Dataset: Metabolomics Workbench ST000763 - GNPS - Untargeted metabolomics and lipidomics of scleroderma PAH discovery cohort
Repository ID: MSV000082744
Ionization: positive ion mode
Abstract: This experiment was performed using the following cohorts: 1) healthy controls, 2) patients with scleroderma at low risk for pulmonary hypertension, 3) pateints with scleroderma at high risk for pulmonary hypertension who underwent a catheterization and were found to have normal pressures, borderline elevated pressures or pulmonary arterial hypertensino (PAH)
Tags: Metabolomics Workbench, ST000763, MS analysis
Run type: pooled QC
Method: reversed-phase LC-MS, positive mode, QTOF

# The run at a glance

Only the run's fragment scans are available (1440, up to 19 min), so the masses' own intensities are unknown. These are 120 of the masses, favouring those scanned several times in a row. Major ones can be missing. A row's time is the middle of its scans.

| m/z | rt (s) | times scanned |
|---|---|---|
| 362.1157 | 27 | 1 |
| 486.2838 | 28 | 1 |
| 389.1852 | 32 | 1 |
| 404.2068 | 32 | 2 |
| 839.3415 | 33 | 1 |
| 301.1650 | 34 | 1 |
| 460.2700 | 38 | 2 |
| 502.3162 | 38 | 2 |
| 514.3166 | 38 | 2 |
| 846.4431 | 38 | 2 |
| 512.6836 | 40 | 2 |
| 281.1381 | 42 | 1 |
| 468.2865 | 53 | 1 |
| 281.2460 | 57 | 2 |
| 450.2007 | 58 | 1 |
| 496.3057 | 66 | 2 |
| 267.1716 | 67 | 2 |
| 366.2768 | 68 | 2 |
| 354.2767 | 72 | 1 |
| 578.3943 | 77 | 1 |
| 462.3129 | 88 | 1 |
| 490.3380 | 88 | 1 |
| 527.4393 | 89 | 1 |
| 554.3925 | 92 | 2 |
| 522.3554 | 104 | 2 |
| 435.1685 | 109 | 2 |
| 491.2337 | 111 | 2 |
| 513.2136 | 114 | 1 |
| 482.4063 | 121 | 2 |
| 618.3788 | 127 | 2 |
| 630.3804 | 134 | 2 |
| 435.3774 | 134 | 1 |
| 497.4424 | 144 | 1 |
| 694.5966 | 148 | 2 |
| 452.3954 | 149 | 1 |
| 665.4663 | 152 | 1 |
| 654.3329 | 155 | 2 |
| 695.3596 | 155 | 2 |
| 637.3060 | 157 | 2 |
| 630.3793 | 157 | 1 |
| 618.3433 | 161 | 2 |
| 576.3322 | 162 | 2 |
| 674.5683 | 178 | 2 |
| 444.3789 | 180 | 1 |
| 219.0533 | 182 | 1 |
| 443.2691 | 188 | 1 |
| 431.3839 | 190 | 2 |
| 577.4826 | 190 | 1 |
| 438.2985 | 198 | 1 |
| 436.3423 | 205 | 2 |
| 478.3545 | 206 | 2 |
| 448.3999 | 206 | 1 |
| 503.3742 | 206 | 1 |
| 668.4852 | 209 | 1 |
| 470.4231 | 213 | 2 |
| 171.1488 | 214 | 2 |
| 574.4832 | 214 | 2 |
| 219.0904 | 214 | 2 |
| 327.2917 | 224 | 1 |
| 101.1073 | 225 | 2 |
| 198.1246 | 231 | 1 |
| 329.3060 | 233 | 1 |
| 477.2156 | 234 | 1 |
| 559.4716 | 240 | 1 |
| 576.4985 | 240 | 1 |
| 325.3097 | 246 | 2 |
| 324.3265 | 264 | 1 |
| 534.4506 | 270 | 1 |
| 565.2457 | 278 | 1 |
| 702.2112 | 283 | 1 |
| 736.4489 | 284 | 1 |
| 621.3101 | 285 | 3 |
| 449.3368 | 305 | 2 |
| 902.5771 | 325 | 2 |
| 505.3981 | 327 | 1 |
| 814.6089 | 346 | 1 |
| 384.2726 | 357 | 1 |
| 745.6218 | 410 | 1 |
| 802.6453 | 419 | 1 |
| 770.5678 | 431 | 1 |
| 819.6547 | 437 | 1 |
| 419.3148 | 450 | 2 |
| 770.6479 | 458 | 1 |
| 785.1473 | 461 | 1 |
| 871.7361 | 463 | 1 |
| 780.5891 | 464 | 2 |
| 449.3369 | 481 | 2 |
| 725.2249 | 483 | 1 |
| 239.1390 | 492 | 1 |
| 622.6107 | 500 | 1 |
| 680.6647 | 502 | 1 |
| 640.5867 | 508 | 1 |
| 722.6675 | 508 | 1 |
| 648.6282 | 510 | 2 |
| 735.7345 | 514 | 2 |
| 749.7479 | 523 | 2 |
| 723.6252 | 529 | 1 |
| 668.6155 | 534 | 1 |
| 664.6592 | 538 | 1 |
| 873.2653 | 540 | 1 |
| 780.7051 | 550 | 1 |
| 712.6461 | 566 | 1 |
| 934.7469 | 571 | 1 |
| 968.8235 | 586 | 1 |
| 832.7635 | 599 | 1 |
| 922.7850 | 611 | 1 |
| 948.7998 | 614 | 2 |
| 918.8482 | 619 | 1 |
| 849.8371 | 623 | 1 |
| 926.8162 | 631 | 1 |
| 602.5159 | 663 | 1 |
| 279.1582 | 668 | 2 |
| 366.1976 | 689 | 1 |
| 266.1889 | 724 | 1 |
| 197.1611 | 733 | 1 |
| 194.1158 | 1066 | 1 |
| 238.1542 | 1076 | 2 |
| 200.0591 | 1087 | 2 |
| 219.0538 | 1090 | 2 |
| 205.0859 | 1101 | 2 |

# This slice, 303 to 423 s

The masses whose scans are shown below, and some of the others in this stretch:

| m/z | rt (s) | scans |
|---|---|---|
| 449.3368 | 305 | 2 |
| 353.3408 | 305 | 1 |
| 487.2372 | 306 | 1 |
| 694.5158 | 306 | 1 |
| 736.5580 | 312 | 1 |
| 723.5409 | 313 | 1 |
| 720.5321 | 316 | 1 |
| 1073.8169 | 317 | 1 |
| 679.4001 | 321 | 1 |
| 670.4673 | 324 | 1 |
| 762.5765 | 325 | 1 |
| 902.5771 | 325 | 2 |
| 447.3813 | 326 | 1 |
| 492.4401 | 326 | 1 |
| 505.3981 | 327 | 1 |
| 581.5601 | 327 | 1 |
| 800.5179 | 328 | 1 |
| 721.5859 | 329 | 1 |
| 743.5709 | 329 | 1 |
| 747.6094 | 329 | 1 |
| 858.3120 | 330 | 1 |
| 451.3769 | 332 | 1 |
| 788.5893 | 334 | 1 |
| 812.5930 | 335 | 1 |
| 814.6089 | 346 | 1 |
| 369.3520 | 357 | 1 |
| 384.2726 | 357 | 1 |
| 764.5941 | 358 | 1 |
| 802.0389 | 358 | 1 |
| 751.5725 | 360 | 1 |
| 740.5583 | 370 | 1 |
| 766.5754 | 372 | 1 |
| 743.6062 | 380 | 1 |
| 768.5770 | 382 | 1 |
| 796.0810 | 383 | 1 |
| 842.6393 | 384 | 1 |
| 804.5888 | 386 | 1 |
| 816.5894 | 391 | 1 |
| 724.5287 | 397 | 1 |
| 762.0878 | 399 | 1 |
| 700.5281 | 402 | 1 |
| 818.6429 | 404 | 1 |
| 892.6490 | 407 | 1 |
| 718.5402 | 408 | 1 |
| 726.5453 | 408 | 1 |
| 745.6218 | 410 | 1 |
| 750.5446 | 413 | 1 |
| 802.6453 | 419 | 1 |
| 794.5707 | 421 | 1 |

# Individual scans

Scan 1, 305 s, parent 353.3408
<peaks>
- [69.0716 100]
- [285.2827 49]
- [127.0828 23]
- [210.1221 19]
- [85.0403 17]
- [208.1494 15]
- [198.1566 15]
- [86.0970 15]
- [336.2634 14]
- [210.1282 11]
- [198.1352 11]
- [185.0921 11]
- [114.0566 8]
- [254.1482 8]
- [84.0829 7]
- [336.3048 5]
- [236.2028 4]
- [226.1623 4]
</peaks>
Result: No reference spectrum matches. No confident formula. By mass alone: 86.0970 C5H12N+, 85.0403 C3H5N2O+.

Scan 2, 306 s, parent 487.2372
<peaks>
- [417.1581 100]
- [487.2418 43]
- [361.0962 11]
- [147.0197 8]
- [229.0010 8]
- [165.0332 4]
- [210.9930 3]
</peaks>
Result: Ion C24H41O6P2+, likely [M+H]+ of C24H40O6P2; structure open. (p = 0.78).
Ranked candidates for C24H40O6P2 [M+H]+:
  0.20 CC(C)(C)COP1OCC2(CO1)COP(Oc1ccc(C(C)(C)C)cc1C(C)(C)C)OC2 (in silico)
  0.80 none of these
Peaks:
  147.0197 C5H8O3P+
  361.0962 C15H23O6P2+ loss of C9H18
  417.1581 C19H31O6P2+ loss of C5H10
  487.2418 C24H41O6P2+ precursor

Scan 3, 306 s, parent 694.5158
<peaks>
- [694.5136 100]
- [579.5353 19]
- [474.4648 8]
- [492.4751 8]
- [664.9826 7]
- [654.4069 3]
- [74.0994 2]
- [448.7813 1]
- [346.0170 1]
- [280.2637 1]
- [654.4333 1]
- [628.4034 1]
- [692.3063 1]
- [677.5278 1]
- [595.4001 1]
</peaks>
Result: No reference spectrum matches. Ranked ion formulas (unconfirmed): C40H73NO6P+, score 0.30.

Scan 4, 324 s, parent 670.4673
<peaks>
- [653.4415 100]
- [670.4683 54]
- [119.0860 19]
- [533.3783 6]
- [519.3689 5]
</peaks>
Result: Ion C40H64NO7+, likely [M+NH4]+ of C40H60O7; structure open. (p = 0.79).
Peaks:
  119.0860 C9H11+
  519.3689 C31H51O6+ loss of C9H13NO
  653.4415 C40H61O7+ loss of NH3
  670.4683 C40H64NO7+ precursor

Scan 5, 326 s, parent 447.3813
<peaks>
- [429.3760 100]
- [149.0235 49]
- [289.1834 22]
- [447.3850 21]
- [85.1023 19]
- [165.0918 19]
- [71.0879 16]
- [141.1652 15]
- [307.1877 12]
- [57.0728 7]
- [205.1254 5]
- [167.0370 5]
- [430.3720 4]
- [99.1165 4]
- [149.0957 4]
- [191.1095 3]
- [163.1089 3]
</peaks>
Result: Tentatively Tocopherylquinone, CC1=C(C)C(=O)C(CCC(C)(O)CCCC(C)CCCC(C)CCCC(C)C)=C(C)C1=O or a related isomer (C29H50O3, [M+H]+). (p = 0.56). Class: Prenol lipids.
Peaks:
  85.1023 C6H13+
  99.1165 C7H15+
  141.1652 C10H21+
  149.0957 C10H13O+
  165.0918 C10H13O2+
  429.3760 C29H49O2+ loss of H2O
  447.3850 C29H51O3+ precursor

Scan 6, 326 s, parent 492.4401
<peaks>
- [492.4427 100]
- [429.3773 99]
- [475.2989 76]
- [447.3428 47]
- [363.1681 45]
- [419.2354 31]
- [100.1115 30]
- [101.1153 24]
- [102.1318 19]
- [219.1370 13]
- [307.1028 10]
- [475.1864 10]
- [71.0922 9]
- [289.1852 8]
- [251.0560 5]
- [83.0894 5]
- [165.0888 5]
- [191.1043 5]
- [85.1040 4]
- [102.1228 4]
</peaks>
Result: Ion formula probably C31H58NO3+. This scan alone may not settle the call.

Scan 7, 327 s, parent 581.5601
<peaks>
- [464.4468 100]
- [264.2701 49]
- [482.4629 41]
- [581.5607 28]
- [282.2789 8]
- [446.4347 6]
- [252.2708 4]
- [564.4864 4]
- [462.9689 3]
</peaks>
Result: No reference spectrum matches. Ranked ion formulas (unconfirmed): C36H73N2O3+, score 0.81. Top candidate: [M+H]+ of C36H72N2O3. Assuming C36H73N2O3+: fragment formulas: 464.4468 C30H58NO2+, 282.2789 C18H36NO+, 264.2701 C18H34N+, 252.2708 C17H34N+.

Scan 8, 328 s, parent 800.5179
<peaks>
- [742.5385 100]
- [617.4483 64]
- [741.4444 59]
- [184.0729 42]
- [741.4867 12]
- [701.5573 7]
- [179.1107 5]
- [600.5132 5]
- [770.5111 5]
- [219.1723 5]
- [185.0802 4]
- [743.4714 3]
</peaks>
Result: Ion formula probably C44H76NNaO8P+. (p = 0.77). Class: Glycerophospholipids.
Peaks:
  219.1723 C13H24NaO+
  741.4444 C41H67NaO8P+ loss of C3H9N
  770.5111 C43H74NNaO7P+ loss of CH2O

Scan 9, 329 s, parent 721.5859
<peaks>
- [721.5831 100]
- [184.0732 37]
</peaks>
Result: A weak lead: SM 34:0;O3, C39H81N2O7P, [M+H]+. (p = 0.59).
Peaks:
  184.0732 C5H15NO4P+
  721.5831 C39H82N2O7P+ precursor

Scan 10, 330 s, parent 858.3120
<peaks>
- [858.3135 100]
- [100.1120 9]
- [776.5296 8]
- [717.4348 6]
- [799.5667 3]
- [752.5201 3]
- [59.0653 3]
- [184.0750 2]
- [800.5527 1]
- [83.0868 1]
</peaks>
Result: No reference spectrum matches. No confident formula. By mass alone: 100.1120 C6H14N+, 83.0868 C6H11+.

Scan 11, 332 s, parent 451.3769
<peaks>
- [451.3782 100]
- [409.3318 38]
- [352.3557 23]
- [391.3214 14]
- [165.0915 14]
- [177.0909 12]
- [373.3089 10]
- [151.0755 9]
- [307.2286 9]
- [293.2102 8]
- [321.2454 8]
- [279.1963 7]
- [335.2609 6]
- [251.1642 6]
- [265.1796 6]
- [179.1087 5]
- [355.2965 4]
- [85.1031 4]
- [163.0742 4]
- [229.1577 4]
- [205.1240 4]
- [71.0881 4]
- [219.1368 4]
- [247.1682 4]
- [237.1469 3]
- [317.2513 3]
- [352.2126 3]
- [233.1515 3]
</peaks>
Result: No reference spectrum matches. No confident formula. Losses from the precursor: C3H6 to 409.3318.

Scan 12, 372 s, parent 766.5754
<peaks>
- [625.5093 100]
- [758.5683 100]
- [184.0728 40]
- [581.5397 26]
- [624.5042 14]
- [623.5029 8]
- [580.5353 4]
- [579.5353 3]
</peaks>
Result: The ion is C44H81NO7P+. (p = 0.91). Class: Glycerophospholipids.
Peaks:
  184.0728 C5H15NO4P+

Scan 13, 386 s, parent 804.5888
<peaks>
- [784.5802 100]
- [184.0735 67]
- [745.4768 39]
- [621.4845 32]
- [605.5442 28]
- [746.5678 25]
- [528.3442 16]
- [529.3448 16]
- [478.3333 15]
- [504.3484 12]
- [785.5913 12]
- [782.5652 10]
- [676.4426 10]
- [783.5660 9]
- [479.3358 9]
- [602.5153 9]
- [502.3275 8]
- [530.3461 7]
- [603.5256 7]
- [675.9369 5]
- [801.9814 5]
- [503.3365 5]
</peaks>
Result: Ion formula probably C47H83NO7P+. The call may need more than this one scan. (p = 0.69).
Peaks:
  184.0735 C5H15NO4P+
  478.3333 C24H49NO6P+
  502.3275 C26H49NO6P+
  504.3484 C26H51NO6P+
  528.3442 C28H51NO6P+
  529.3448 C32H50O4P+
  602.5153 C38H68NO4+
  676.4426 C39H65O7P+•
  746.5678 C45H79O6P+•

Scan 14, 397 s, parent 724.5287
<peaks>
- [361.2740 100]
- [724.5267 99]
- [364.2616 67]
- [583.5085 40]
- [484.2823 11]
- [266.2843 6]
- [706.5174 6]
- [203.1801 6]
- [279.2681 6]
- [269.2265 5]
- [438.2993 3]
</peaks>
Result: A weak lead: PE O-36:5, C41H74NO7P, [M+H]+. (p = 0.59).
Peaks:
  203.1801 C15H23+
  266.2843 C18H36N+
  269.2265 C20H29+
  279.2681 C19H35O+
  361.2740 C23H37O3+
  484.2823 C25H43NO6P+
  583.5085 C39H67O3+ loss of C2H8NO4P
  706.5174 C41H73NO6P+ loss of H2O
  724.5267 C41H75NO7P+ precursor

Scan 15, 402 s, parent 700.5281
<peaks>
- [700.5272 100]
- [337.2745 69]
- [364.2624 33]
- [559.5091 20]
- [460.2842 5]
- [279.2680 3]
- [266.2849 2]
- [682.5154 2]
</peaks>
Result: A weak lead: PE O-34:3, C39H74NO7P, [M+H]+. (p = 0.58).
Peaks:
  279.2680 C19H35O+
  337.2745 C21H37O3+
  460.2842 C23H43NO6P+
  559.5091 C37H67O3+ loss of C2H8NO4P
  700.5272 C39H75NO7P+ precursor

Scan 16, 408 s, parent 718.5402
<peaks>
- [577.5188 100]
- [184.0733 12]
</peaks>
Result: Ion formula probably C39H77NO8P+. (p = 0.80). Class: Glycerophospholipids.
Peaks:
  184.0733 C5H15NO4P+
  577.5188 C37H69O4+ loss of C2H8NO4P

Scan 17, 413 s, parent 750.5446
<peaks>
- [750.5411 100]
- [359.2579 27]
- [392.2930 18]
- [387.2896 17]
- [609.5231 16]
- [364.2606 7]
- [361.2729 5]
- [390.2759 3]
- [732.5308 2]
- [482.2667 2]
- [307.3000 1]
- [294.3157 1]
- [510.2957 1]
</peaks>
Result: Lipid PE O-38:6 (C43H76NO7P, [M+H]+); chains and positions are not fixed. (p = 0.98).
Peaks:
  294.3157 C20H40N+
  307.3000 C21H39O+
  359.2579 C23H35O3+
  361.2729 C23H37O3+
  364.2606 C18H39NO4P+
  387.2896 C25H39O3+
  390.2759 C20H41NO4P+
  482.2667 C25H41NO6P+
  732.5308 C43H75NO6P+ loss of H2O
  750.5411 C43H77NO7P+ precursor

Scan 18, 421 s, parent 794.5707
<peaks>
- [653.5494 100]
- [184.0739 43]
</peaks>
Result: Ion formula probably C45H81NO8P+.

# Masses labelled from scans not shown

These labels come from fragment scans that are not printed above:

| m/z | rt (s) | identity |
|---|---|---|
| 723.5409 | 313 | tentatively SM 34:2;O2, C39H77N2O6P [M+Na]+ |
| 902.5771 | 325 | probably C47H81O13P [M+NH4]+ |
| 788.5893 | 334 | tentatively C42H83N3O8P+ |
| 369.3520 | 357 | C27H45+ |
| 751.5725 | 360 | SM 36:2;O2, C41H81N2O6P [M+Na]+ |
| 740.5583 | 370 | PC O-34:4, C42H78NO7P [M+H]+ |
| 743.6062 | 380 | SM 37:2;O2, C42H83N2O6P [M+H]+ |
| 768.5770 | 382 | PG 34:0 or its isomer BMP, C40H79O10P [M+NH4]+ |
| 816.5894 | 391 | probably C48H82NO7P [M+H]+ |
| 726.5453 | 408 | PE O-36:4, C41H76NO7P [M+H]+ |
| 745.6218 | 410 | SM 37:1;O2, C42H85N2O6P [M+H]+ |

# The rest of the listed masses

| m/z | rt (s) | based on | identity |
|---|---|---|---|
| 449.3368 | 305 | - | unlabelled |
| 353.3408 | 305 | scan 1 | unlabelled |
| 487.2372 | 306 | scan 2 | probably C24H40O6P2 [M+H]+ |
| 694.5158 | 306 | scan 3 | unlabelled |
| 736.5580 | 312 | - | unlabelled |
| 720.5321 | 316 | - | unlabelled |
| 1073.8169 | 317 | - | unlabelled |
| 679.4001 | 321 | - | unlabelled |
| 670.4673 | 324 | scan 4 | probably C40H60O7 [M+NH4]+ |
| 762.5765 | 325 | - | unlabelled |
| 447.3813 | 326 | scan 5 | tentatively Tocopherylquinone or an isomer, C29H50O3 [M+H]+ |
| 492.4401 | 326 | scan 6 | tentatively C31H58NO3+ |
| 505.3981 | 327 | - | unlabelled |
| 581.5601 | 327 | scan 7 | unlabelled |
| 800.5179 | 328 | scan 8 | tentatively C44H76NNaO8P+ |
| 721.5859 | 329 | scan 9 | tentatively SM 34:0;O3, C39H81N2O7P [M+H]+ |
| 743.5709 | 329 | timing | probably [M+Na]+ of the molecule that gives 721.5859 (tentatively SM 34:0;O3) |
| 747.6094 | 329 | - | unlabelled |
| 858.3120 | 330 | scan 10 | unlabelled |
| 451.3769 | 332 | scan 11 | unlabelled |
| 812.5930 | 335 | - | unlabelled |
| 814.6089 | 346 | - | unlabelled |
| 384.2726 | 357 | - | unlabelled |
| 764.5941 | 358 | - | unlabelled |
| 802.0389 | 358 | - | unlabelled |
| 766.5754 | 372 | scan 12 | C44H81NO7P+ |
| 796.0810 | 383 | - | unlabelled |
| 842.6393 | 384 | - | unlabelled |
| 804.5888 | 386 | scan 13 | tentatively C47H83NO7P+ |
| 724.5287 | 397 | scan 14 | tentatively PE O-36:5, C41H74NO7P [M+H]+ |
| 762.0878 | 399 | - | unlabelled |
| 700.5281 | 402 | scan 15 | tentatively PE O-34:3, C39H74NO7P [M+H]+ |
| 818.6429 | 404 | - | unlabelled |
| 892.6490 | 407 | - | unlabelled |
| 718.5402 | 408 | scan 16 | tentatively C39H77NO8P+ |
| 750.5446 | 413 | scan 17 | PE O-38:6, C43H76NO7P [M+H]+ |
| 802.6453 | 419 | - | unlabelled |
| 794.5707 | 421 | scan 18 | tentatively C45H81NO8P+ |

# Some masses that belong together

- At 329 s, 2 masses probably come from one molecule, tentatively SM 34:0;O3 (C39H81N2O7P): 721.5859 [M+H]+ and 743.5709 [M+Na]+.